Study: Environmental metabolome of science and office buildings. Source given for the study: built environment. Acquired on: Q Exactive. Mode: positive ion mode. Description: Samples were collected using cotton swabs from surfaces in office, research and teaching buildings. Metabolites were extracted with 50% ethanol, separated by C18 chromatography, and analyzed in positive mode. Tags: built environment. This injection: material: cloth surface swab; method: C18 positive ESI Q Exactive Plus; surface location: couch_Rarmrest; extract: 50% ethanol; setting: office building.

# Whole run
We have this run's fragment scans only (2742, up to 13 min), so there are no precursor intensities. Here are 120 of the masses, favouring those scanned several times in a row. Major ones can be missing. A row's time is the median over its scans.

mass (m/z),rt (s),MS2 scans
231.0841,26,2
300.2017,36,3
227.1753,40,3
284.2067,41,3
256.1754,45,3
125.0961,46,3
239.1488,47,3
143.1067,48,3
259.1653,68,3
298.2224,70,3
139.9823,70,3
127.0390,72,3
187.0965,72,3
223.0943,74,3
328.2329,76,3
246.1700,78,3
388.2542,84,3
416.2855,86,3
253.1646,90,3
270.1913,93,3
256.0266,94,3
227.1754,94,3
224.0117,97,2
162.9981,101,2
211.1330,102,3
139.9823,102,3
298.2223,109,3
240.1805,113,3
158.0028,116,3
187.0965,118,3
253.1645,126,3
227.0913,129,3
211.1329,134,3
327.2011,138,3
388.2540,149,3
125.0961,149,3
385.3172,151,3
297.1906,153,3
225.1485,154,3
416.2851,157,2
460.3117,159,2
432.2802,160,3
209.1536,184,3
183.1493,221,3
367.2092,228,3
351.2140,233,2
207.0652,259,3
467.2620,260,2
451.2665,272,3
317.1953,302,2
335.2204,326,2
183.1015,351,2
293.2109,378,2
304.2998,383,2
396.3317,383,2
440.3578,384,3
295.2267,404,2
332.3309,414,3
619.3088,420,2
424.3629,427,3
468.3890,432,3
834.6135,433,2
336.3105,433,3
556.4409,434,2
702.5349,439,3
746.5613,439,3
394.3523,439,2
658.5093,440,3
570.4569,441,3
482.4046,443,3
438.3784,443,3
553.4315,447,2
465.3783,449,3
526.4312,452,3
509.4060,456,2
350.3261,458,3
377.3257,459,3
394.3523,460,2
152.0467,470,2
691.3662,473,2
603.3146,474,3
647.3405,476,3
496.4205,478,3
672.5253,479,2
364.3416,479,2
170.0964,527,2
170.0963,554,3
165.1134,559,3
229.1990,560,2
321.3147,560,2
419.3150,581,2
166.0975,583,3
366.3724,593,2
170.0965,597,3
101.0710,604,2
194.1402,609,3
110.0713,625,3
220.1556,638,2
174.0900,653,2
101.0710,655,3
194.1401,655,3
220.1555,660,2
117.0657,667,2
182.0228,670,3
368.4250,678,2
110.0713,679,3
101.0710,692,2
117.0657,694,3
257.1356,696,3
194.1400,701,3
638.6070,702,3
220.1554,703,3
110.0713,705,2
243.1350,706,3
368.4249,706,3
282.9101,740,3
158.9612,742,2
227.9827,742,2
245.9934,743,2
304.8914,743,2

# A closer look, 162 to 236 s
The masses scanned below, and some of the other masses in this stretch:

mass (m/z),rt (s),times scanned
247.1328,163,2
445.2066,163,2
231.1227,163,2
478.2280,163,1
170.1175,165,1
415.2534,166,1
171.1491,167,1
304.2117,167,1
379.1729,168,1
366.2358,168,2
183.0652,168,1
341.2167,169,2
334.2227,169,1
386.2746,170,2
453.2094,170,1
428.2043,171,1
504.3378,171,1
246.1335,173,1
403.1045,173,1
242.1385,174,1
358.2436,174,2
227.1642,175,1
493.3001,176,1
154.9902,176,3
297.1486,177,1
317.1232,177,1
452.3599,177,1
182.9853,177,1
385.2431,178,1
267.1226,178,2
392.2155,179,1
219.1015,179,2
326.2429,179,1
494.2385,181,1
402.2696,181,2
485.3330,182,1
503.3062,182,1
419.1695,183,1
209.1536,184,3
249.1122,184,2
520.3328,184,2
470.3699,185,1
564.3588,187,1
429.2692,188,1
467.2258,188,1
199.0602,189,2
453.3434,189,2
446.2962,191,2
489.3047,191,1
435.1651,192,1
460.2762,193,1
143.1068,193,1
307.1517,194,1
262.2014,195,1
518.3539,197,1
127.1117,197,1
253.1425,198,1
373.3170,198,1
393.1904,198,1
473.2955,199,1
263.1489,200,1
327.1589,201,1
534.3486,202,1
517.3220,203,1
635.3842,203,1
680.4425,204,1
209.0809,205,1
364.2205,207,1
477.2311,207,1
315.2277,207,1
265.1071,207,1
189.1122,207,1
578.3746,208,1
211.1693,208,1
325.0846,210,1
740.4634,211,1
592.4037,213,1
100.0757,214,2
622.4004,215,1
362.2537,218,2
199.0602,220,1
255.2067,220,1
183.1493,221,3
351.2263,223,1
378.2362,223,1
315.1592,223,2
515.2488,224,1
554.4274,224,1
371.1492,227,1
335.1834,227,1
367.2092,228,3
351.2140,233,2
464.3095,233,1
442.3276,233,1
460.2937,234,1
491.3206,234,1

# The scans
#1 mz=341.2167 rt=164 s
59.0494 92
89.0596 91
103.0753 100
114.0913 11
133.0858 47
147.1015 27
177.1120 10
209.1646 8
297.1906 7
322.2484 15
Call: [M+H]+ of C15H32O8; best candidate, uncertain: COCCOCCOCCOCCOCCOCCOCCO.
Assigned peaks:
- 59.0494 C3H7O+
- 89.0596 C4H9O2+
- 103.0753 C5H11O2+
- 133.0858 C6H13O3+
- 147.1015 C7H15O3+ loss of C8H18O5
- 177.1120 C8H17O4+ loss of C7H16O4
- 297.1906 C13H29O7+ loss of C2H4O
Ranked candidates for C15H32O8 [M+H]+:
- COCCOCCOCCOCCOCCOCCOCCO (63%)
- other (37%)

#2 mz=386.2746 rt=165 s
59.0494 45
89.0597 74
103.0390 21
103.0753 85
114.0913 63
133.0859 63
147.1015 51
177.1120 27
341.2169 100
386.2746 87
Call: Best ion formula, uncertain: C17H40NO8+.
Assigned peaks:
- 59.0494 C3H7O+
- 89.0597 C4H9O2+
- 103.0390 C4H7O3+
- 103.0753 C5H11O2+
- 133.0859 C6H13O3+
- 147.1015 C7H15O3+
- 177.1120 C8H17O4+
- 341.2169 C15H33O8+ loss of C2H7N
- 386.2746 C17H40NO8+ precursor

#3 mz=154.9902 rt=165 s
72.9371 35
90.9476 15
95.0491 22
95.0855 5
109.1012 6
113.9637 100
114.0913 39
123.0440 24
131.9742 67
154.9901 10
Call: Probably not a sample metabolite as such: iron adduct ion, FeC4H7N2O+.

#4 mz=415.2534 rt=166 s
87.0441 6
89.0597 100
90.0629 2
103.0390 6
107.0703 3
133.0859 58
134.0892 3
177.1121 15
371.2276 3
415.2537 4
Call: Level 3: C18H38O10 | [M+H]+ | Nonaethylene glycol or isomer | OCCOCCOCCOCCOCCOCCOCCOCCOCCO.
Assigned peaks:
- 87.0441 C4H7O2+
- 89.0597 C4H9O2+
- 107.0703 C4H11O3+
- 133.0859 C6H13O3+
- 177.1121 C8H17O4+
- 371.2276 C16H35O9+ loss of C2H4O
- 415.2537 C18H39O10+ precursor

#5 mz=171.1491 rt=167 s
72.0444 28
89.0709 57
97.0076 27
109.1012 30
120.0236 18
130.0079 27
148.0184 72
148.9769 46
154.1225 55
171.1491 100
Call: Composition C9H19N2O+; not identified further. A better scan would help confirm this.

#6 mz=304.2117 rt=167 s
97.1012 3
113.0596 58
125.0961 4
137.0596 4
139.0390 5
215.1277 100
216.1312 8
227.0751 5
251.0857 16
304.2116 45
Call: Likely formula C15H26O5 ([M+NH4]+, ion C15H30NO5+). A better scan would help confirm this.
Assigned peaks:
- 113.0596 C6H9O2+ loss of C9H21NO3
- 139.0390 C7H7O3+
- 215.1277 C11H19O4+ loss of C4H11NO
- 304.2116 C15H30NO5+ precursor

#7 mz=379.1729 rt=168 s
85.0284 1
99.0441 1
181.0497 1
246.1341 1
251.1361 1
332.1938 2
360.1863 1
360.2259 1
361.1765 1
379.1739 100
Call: Appears at about the same time as scan 1, and together they fit one molecule, C15H32O8, as [M+H]+ there and [M+K]+ here. So this ion is probably C15H32KO8+.

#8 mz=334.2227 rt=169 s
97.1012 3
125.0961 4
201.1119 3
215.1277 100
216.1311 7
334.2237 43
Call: Likely formula C16H28O6 ([M+NH4]+, ion C16H32NO6+). Another ion of the same compound would help confirm this.
Assigned peaks:
- 125.0961 C8H13O+
- 215.1277 C11H19O4+ loss of C5H13NO2
- 334.2237 C16H32NO6+ precursor

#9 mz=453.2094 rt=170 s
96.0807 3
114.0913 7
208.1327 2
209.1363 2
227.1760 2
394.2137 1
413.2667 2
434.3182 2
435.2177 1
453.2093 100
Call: Appears at about the same time as scan 4, and the two masses fit one molecule, C18H38O10, as [M+H]+ there and [M+K]+ here. That would make the ion C18H38KO10+.

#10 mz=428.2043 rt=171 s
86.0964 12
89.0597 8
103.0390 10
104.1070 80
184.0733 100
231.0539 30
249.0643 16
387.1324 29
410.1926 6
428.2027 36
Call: Likely the lipid LPC 9:1;O2 (C17H34NO9P, [M+H]+).
Assigned peaks:
- 86.0964 C5H12N+
- 89.0597 C4H9O2+
- 103.0390 C4H7O3+
- 104.1070 C5H14NO+
- 184.0733 C5H15NO4P+
- 410.1926 C17H33NO8P+ loss of H2O
- 428.2027 C17H35NO9P+ precursor

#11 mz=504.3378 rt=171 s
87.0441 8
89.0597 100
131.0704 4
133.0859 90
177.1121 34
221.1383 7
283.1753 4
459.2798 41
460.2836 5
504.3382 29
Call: [M+NH4]+ of C22H46O11; best candidate, uncertain: CCOCCOCCOCCOCCOCCOCCOCCOCCOCCOCCO. Class: Organooxygen compounds.
Assigned peaks:
- 87.0441 C4H7O2+
- 89.0597 C4H9O2+
- 133.0859 C6H13O3+
- 177.1121 C8H17O4+
- 221.1383 C10H21O5+
- 459.2798 C20H43O11+ loss of C2H7N
- 504.3382 C22H50NO11+ precursor
Ranked candidates for C22H46O11 [M+NH4]+:
- CCOCCOCCOCCOCCOCCOCCOCCOCCOCCOCCO (64%)
- OCCOCCOCCOCCOCCCCOCCOCCOCCOCCOCCO (3%)
- other (33%)

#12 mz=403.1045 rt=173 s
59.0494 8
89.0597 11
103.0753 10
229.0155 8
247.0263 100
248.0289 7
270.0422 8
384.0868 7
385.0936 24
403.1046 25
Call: Probably not a sample metabolite as such: iron adduct ion, FeC16H27O8+.

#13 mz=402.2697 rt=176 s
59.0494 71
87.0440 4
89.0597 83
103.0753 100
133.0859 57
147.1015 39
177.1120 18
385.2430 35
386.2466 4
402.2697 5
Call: Likely COCCOCCOCCOCCOCCOCCOCCOCCO (C17H36O9, [M+NH4]+).
Assigned peaks:
- 59.0494 C3H7O+
- 87.0440 C4H7O2+
- 89.0597 C4H9O2+
- 103.0753 C5H11O2+ (piece *CCOCCOC)
- 133.0859 C6H13O3+
- 147.1015 C7H15O3+ (piece *CCOCCOCCOC)
- 177.1120 C8H17O4+
- 385.2430 C17H37O9+ loss of NH3
- 402.2697 C17H40NO9+ precursor
Ranked candidates for C17H36O9 [M+NH4]+:
- COCCOCCOCCOCCOCCOCCOCCOCCO (76%)
- other (24%)

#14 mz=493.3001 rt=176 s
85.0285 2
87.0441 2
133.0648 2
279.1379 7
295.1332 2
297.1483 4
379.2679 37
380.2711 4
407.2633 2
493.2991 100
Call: Best ion formula, uncertain: C23H42N4NaO6+. Another ion of the same compound would help confirm this.
Assigned peaks:
- 85.0285 C4H5O2+
- 87.0441 C4H7O2+
- 133.0648 C9H9O+
- 379.2679 C18H36N4NaO3+ loss of C5H6O3
- 407.2633 C19H36N4NaO4+ loss of C4H6O2
- 493.2991 C23H42N4NaO6+ precursor

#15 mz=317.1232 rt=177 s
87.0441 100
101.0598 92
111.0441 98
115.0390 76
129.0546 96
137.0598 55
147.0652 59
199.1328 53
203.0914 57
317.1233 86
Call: Best ion formula, uncertain: C14H21O8+.
Assigned peaks:
- 87.0441 C4H7O2+
- 101.0598 C5H9O2+
- 111.0441 C6H7O2+
- 115.0390 C5H7O3+
- 129.0546 C6H9O3+ loss of C8H12O5
- 137.0598 C8H9O2+ loss of C6H12O6
- 147.0652 C6H11O4+ loss of C8H10O4
- 199.1328 C11H19O3+ loss of C3H2O5
- 203.0914 C9H15O5+ loss of C5H6O3
- 317.1233 C14H21O8+ precursor

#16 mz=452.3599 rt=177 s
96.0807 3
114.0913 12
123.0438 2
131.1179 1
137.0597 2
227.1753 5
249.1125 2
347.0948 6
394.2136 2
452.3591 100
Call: Small ions: 137.0597 C8H9O2+, 131.1179 C6H15N2O+, 123.0438 C7H7O2+, 114.0913 C6H12NO+, 96.0807 C6H10N+.

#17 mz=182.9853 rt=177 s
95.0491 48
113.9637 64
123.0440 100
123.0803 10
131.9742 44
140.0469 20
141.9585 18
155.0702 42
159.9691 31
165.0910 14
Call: Probably not a sample metabolite as such: iron adduct ion, FeC5H7N2O2+. A better scan would help confirm this.

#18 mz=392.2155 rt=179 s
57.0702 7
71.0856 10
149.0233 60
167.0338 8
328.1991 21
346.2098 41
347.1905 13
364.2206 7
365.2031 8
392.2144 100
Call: Formula candidates: C18H31N3NaO5+, score 0.23. Losses from the precursor: CO to 364.2206, CH2O2 to 346.2098, CH2O2 + H2O to 328.1991. Small ions: 71.0856 C5H11+, 57.0702 C4H9+.

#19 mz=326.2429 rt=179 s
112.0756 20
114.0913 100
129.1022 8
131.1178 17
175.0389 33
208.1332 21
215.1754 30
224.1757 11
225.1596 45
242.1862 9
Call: Best ion formula, uncertain: C17H32N3O3+.
Assigned peaks:
- 112.0756 C6H10NO+
- 114.0913 C6H12NO+
- 129.1022 C6H13N2O+ loss of C11H19NO2
- 131.1178 C6H15N2O+ loss of C11H17NO2
- 175.0389 C10H7O3+
- 208.1332 C12H18NO2+ loss of C5H14N2O
- 215.1754 C11H23N2O2+ loss of C6H9NO
- 224.1757 C12H22N3O+ loss of C5H10O2
- 225.1596 C12H21N2O2+ loss of C5H11NO
- 242.1862 C12H24N3O2+ loss of C5H8O

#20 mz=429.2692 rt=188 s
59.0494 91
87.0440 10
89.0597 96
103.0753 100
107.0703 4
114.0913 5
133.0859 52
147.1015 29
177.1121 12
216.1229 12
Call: [M+H]+ of C19H40O10; best candidate, uncertain: nonaethylene glycol monomethyl ether, COCCOCCOCCOCCOCCOCCOCCOCCOCCO.
Assigned peaks:
- 59.0494 C3H7O+
- 87.0440 C4H7O2+
- 89.0597 C4H9O2+
- 103.0753 C5H11O2+
- 133.0859 C6H13O3+
- 147.1015 C7H15O3+
- 177.1121 C8H17O4+
Ranked candidates for C19H40O10 [M+H]+:
- nonaethylene glycol monomethyl ether, COCCOCCOCCOCCOCCOCCOCCOCCOCCO (51%)
- other (49%)

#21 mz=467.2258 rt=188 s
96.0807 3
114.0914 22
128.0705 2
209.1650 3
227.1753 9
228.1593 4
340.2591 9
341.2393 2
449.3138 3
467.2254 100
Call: Appears at about the same time as scan 20, and the two masses fit one molecule, C19H40O10, as [M+H]+ there and [M+K]+ here. Going by this scan only: Small ions: 128.0705 C6H10NO2+, 114.0914 C6H12NO+, 96.0807 C6H10N+.

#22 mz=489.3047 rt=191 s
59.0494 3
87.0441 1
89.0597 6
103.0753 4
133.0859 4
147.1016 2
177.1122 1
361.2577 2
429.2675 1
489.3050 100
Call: Best ion formula, uncertain: C24H42N4NaO5+. Another ion of the same compound would help confirm this.
Assigned peaks:
- 59.0494 C3H7O+
- 87.0441 C4H7O2+
- 103.0753 C5H11O2+
- 147.1016 C7H15O3+
- 361.2577 C18H34N4NaO2+ loss of C6H8O3
- 489.3050 C24H42N4NaO5+ precursor

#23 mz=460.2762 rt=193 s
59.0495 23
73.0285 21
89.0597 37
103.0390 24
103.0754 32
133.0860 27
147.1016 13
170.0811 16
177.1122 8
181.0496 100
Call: Likely formula C19H38O11 ([M+NH4]+, ion C19H42NO11+). Class: Carboxylic acids and derivatives. A better scan would help confirm this.
Assigned peaks:
- 59.0495 C3H7O+
- 73.0285 C3H5O2+
- 89.0597 C4H9O2+
- 103.0390 C4H7O3+
- 103.0754 C5H11O2+
- 133.0860 C6H13O3+
- 147.1016 C7H15O3+
- 170.0811 C8H12NO3+
- 177.1122 C8H17O4+
- 181.0496 C9H9O4+
Ranked candidates for C19H38O11 [M+NH4]+:
- O=COCCOCCOCCOCCOCCOCCOCCOCCOCCO (in silico) (17%)
- other (83%)

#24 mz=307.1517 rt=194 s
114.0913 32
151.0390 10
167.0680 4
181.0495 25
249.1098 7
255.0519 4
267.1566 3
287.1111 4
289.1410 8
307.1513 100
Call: Best ion formula, uncertain: C15H24NaO5+. A better scan would help confirm this.
Assigned peaks:
- 151.0390 C8H7O3+
- 167.0680 C7H12NaO3+ loss of C8H12O2
- 181.0495 C9H9O4+
- 249.1098 C12H18NaO4+ loss of C3H6O
- 289.1410 C15H22NaO4+ loss of H2O
- 307.1513 C15H24NaO5+ precursor

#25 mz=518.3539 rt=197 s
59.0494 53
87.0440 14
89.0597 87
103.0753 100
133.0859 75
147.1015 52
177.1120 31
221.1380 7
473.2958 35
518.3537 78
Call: Losses from the precursor: C2H7N to 473.2958. Small ions: 147.1015 C7H15O3+, 133.0859 C6H13O3+, 103.0753 C5H11O2+, 89.0597 C4H9O2+, 87.0440 C4H7O2+, 59.0494 C3H7O+. Often a marker: 133.0859 (polyethylene glycol unit), 89.0597 (polyethylene glycol unit); isomers are possible.

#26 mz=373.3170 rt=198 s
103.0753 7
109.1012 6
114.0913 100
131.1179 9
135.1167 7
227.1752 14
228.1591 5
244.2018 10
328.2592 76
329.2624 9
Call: Formula candidates: C19H41N4O3+, score 0.35. Losses from the precursor: C2H7N to 328.2592. Small ions: 135.1167 C10H15+, 131.1179 C6H15N2O+, 114.0913 C6H12NO+, 109.1012 C8H13+, 103.0753 C5H11O2+.

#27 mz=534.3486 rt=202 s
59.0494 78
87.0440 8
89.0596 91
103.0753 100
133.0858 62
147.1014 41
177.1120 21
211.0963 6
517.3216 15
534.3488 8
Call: Likely COCCOCCOCCOCCOCCOCCOCCOCCOCCOCCOCCO (C23H48O12, [M+NH4]+). Class: Organooxygen compounds.
Assigned peaks:
- 59.0494 C3H7O+
- 87.0440 C4H7O2+
- 89.0596 C4H9O2+
- 103.0753 C5H11O2+ (piece *CCOCCOC)
- 133.0858 C6H13O3+
- 147.1014 C7H15O3+ (piece *CCOCCOCCOC)
- 177.1120 C8H17O4+
- 211.0963 C11H15O4+
- 517.3216 C23H49O12+ loss of NH3
- 534.3488 C23H52NO12+ precursor
Ranked candidates for C23H48O12 [M+NH4]+:
- COCCOCCOCCOCCOCCOCCOCCOCCOCCOCCOCCO (72%)
- other (28%)

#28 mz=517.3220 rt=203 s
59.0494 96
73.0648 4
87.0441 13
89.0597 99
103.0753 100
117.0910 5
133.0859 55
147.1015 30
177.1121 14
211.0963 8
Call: Elutes with scan 27, and the two masses fit one molecule, C23H48O12, as [M+NH4]+ there and [M+H]+ here. [M+H]+ of C23H48O12; best candidate, uncertain: COCCOCCOCCOCCOCCOCCOCCOCCOCCOCCOCCO.
Assigned peaks:
- 59.0494 C3H7O+
- 73.0648 C4H9O+
- 87.0441 C4H7O2+
- 89.0597 C4H9O2+
- 103.0753 C5H11O2+
- 117.0910 C6H13O2+
- 133.0859 C6H13O3+
- 147.1015 C7H15O3+
- 177.1121 C8H17O4+
- 211.0963 C11H15O4+
Ranked candidates for C23H48O12 [M+H]+:
- COCCOCCOCCOCCOCCOCCOCCOCCOCCOCCOCCO (64%)
- other (36%)

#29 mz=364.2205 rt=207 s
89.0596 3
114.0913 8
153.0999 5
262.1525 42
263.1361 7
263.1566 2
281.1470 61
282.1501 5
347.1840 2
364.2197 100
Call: Best ion formula, uncertain: C17H31N3NaO4+.
Assigned peaks:
- 114.0913 C6H12NO+
- 153.0999 C6H14N2NaO+
- 262.1525 C12H21N3NaO2+ loss of C5H10O2
- 263.1361 C12H20N2NaO3+ loss of C5H11NO
- 281.1470 C12H22N2NaO4+ loss of C5H9N
- 364.2197 C17H31N3NaO4+ precursor

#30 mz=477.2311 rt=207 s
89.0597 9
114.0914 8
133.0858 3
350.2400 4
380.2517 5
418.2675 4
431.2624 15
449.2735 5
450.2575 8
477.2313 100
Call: Best ion formula, uncertain: C20H38NaO11+. Another ion of the same compound would help confirm this.

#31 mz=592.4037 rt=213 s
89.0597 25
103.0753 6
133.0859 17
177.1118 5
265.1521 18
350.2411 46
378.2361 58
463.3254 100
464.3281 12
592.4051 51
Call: Best ion formula, uncertain: C30H58NO10+. This spectrum alone may not be enough to confirm it.
Assigned peaks:
- 89.0597 C4H9O2+
- 103.0753 C5H11O2+
- 133.0859 C6H13O3+
- 177.1118 C8H17O4+
- 463.3254 C24H47O8+ loss of C6H11NO2
- 592.4051 C30H58NO10+ precursor

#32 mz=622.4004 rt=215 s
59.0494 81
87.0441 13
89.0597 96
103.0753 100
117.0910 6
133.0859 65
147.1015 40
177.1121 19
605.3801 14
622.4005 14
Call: [M+NH4]+ of C27H56O14; best candidate, uncertain: COCCOCCOCCOCCOCCOCCOCCOCCOCCOCCOCCOCCOCCO. Class: Organooxygen compounds.
Assigned peaks:
- 59.0494 C3H7O+
- 87.0441 C4H7O2+
- 89.0597 C4H9O2+
- 103.0753 C5H11O2+
- 117.0910 C6H13O2+
- 133.0859 C6H13O3+
- 147.1015 C7H15O3+
- 177.1121 C8H17O4+
- 622.4005 C27H60NO14+ precursor
Ranked candidates for C27H56O14 [M+NH4]+:
- COCCOCCOCCOCCOCCOCCOCCOCCOCCOCCOCCOCCOCCO (65%)
- other (35%)

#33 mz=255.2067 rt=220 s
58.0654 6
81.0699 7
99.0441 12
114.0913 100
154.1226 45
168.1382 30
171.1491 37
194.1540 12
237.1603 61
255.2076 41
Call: Best ion formula, uncertain: C14H27N2O2+. A better scan would help confirm this.
Assigned peaks:
- 58.0654 C3H8N+ loss of C11H19NO2
- 81.0699 C6H9+ loss of C8H18N2O2
- 99.0441 C5H7O2+ loss of C9H20N2
- 114.0913 C6H12NO+ loss of C8H15NO
- 154.1226 C9H16NO+ loss of C5H11NO
- 168.1382 C10H18NO+ loss of C4H9NO
- 171.1491 C9H19N2O+ loss of C5H8O
- 194.1540 C12H20NO+ loss of C2H7NO
- 255.2076 C14H27N2O2+ precursor

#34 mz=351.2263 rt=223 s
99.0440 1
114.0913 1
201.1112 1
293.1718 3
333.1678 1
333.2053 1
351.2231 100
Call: Small ions: 114.0913 C6H12NO+, 99.0440 C5H7O2+.

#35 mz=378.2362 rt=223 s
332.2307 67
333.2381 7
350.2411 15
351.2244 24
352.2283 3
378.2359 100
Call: Likely formula C18H33N3O4 ([M+Na]+, ion C18H33N3NaO4+). Another ion of the same compound would help confirm this.
Assigned peaks:
- 332.2307 C17H31N3NaO2+ loss of CH2O2
- 350.2411 C17H33N3NaO3+ loss of CO
- 351.2244 C17H32N2NaO4+ loss of HCN
- 378.2359 C18H33N3NaO4+ precursor

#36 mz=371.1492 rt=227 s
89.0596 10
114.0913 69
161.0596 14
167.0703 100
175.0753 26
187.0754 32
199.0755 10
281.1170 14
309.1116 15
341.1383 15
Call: Best ion formula, uncertain: C21H23O6+.
Assigned peaks:
- 161.0596 C10H9O2+
- 167.0703 C9H11O3+
- 175.0753 C11H11O2+ loss of C10H12O4
- 187.0754 C12H11O2+ loss of C9H12O4
- 199.0755 C13H11O2+ loss of C8H12O4
- 281.1170 C18H17O3+ loss of C3H6O3
- 309.1116 C19H17O4+ loss of C2H6O2
- 341.1383 C20H21O5+ loss of CH2O
Ranked candidates for C21H24O7 [M+H-H2O]+:
- Simulanol, COc1cc(C2Oc3c(OC)cc(C=CCO)cc3C2CO)cc(OC)c1O (20%)
- other (80%)

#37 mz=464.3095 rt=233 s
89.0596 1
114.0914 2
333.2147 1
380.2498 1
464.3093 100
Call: Likely formula C23H43N3O5 ([M+Na]+, ion C23H43N3NaO5+).
Assigned peaks:
- 114.0914 C6H12NO+
- 333.2147 C17H30N2NaO3+ loss of C6H13NO2
- 464.3093 C23H43N3NaO5+ precursor

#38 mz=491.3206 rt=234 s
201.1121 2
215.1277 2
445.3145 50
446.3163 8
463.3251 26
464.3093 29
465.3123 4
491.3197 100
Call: Losses from the precursor: HCN to 464.3093, CO to 463.3251, CH2O2 to 445.3145.

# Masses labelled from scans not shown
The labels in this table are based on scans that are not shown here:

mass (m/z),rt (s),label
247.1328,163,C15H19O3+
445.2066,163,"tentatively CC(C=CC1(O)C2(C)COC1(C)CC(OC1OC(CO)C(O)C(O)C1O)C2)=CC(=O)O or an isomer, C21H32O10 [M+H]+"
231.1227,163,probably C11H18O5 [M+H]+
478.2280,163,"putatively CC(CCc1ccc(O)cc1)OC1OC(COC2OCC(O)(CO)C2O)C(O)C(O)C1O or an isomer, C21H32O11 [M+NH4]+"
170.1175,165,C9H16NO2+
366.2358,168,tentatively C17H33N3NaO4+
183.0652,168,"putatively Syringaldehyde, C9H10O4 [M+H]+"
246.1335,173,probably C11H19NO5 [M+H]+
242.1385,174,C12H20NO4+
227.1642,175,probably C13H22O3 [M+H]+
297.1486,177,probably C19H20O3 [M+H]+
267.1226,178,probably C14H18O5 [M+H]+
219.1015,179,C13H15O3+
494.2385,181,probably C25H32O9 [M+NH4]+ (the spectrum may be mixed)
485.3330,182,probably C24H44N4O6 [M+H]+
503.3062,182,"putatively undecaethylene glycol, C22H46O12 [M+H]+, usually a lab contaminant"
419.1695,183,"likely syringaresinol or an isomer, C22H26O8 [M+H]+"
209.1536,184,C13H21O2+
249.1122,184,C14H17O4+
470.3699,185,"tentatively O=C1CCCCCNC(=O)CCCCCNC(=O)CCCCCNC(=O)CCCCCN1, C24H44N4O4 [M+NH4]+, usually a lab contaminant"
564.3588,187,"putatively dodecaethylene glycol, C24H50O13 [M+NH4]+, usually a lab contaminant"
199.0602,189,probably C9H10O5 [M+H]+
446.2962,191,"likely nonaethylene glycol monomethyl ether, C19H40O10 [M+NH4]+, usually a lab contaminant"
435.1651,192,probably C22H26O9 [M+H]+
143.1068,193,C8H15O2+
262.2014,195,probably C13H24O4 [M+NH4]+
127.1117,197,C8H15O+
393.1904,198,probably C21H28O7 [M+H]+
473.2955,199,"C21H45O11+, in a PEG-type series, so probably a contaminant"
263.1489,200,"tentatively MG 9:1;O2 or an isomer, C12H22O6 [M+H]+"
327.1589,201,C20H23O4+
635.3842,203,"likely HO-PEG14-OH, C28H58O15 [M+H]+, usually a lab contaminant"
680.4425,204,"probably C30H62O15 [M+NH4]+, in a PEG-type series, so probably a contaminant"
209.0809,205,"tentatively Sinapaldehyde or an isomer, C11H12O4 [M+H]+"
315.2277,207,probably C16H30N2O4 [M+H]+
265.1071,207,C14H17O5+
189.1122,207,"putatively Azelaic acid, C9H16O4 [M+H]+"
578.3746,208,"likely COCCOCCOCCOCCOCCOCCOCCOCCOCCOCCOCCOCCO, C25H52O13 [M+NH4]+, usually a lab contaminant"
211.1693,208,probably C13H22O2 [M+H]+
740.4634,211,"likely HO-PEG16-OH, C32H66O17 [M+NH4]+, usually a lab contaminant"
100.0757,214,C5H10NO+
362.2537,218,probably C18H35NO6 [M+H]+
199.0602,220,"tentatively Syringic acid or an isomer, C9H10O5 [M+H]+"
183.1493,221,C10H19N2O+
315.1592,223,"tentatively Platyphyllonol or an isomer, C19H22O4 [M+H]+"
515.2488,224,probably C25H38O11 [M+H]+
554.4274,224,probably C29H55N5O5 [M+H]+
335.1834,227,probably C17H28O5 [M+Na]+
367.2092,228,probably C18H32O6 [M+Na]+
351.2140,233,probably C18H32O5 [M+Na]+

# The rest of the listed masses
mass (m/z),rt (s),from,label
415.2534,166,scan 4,"tentatively Nonaethylene glycol or an isomer, C18H38O10 [M+H]+, usually a lab contaminant"
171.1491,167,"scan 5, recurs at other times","probably C9H19N2O+ (perhaps background, or a peak's tail)"
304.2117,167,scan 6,probably C15H26O5 [M+NH4]+
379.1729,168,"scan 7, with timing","probably [M+K]+ of the molecule that gives 341.2167 (tentatively COCCOCCOCCOCCOCCOCCOCCO), usually a lab contaminant"
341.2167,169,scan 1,"tentatively COCCOCCOCCOCCOCCOCCOCCO, C15H32O8 [M+H]+, usually a lab contaminant"
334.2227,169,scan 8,probably C16H28O6 [M+NH4]+
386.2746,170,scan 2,tentatively C17H40NO8+
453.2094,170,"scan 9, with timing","probably [M+K]+ of the molecule that gives 415.2534 (tentatively Nonaethylene glycol or an isomer), usually a lab contaminant"
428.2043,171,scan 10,"likely LPC 9:1;O2, C17H34NO9P [M+H]+"
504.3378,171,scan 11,"tentatively CCOCCOCCOCCOCCOCCOCCOCCOCCOCCOCCO, C22H46O11 [M+NH4]+, usually a lab contaminant"
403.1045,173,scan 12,probably an iron adduct ion
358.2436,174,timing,"probably [M+NH4]+ of the molecule that gives 341.2167 (tentatively COCCOCCOCCOCCOCCOCCOCCO), usually a lab contaminant"
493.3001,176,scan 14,tentatively C23H42N4NaO6+
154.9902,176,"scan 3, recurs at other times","probably an iron adduct ion (perhaps background, or a peak's tail)"
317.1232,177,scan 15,tentatively C14H21O8+
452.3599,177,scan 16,unlabelled
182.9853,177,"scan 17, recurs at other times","probably an iron adduct ion (perhaps background, or a peak's tail)"
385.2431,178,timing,"probably [M+H]+ of the molecule that gives 402.2696 (likely COCCOCCOCCOCCOCCOCCOCCOCCO), usually a lab contaminant"
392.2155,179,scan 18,unlabelled
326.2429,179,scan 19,tentatively C17H32N3O3+
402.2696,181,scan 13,"likely COCCOCCOCCOCCOCCOCCOCCOCCO, C17H36O9 [M+NH4]+, usually a lab contaminant"
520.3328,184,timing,"probably [M+NH4]+ of the molecule that gives 503.3062 (putatively undecaethylene glycol), usually a lab contaminant"
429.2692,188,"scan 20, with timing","probably [M+H]+ of the molecule that gives 446.2962 (likely nonaethylene glycol monomethyl ether), usually a lab contaminant"
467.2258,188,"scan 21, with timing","probably [M+K]+ of the molecule that gives 446.2962 (likely nonaethylene glycol monomethyl ether), usually a lab contaminant"
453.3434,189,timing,"probably [M+H]+ of the molecule that gives 470.3699 (tentatively O=C1CCCCCNC(=O)CCCCCNC(=O)CCCCCNC(=O)CCCCCN1), usually a lab contaminant"
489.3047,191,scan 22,tentatively C24H42N4NaO5+
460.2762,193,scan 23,probably C19H38O11 [M+NH4]+
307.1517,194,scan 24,tentatively C15H24NaO5+
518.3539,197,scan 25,unlabelled
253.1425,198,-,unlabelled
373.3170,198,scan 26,unlabelled
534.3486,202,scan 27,"likely COCCOCCOCCOCCOCCOCCOCCOCCOCCOCCOCCO, C23H48O12 [M+NH4]+, usually a lab contaminant"
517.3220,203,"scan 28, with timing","probably [M+H]+ of the molecule that gives 534.3486 (likely COCCOCCOCCOCCOCCOCCOCCOCCOCCOCCOCCO), usually a lab contaminant"
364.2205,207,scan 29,tentatively C17H31N3NaO4+
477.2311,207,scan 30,tentatively C20H38NaO11+
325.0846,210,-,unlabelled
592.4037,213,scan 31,tentatively C30H58NO10+
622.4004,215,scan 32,"tentatively COCCOCCOCCOCCOCCOCCOCCOCCOCCOCCOCCOCCOCCO, C27H56O14 [M+NH4]+, usually a lab contaminant"
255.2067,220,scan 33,tentatively C14H27N2O2+
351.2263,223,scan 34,unlabelled
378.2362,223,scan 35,probably C18H33N3O4 [M+Na]+
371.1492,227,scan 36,tentatively C21H23O6+
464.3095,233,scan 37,probably C23H43N3O5 [M+Na]+
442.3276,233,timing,probably [M+H]+ of the molecule that gives 464.3095 (C23H43N3O5)
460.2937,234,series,"probably a PEG-type polymer or detergent, one of a series 44.026 Da apart in neutral mass"
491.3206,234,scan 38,unlabelled

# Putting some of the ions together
- At 166 s, 2 masses probably come from one molecule, tentatively Nonaethylene glycol or an isomer (C18H38O10), usually a lab contaminant: 415.2534 [M+H]+ and 453.2094 [M+K]+.
- At 169 s, 3 masses probably come from one molecule, tentatively COCCOCCOCCOCCOCCOCCOCCO (C15H32O8), usually a lab contaminant: 341.2167 [M+H]+, 358.2436 [M+NH4]+ and 379.1729 [M+K]+.
- At 181 s, 2 masses probably come from one molecule, likely COCCOCCOCCOCCOCCOCCOCCOCCO (C17H36O9), usually a lab contaminant: 402.2696 [M+NH4]+ and 385.2431 [M+H]+.
- At 182 s, 2 masses probably come from one molecule, putatively undecaethylene glycol (C22H46O12), usually a lab contaminant: 503.3062 [M+H]+ and 520.3328 [M+NH4]+.
- At 185 s, 2 masses probably come from one molecule, tentatively O=C1CCCCCNC(=O)CCCCCNC(=O)CCCCCNC(=O)CCCCCN1 (C24H44N4O4), usually a lab contaminant: 470.3699 [M+NH4]+ and 453.3434 [M+H]+.
- At 191 s, 3 masses probably come from one molecule, likely nonaethylene glycol monomethyl ether (C19H40O10), usually a lab contaminant: 446.2962 [M+NH4]+, 429.2692 [M+H]+ and 467.2258 [M+K]+.
- At 202 s, 2 masses probably come from one molecule, likely COCCOCCOCCOCCOCCOCCOCCOCCOCCOCCOCCO (C23H48O12), usually a lab contaminant: 534.3486 [M+NH4]+ and 517.3220 [M+H]+.
- At 233 s, 2 masses probably come from one molecule, C23H43N3O5: 464.3095 [M+Na]+ and 442.3276 [M+H]+.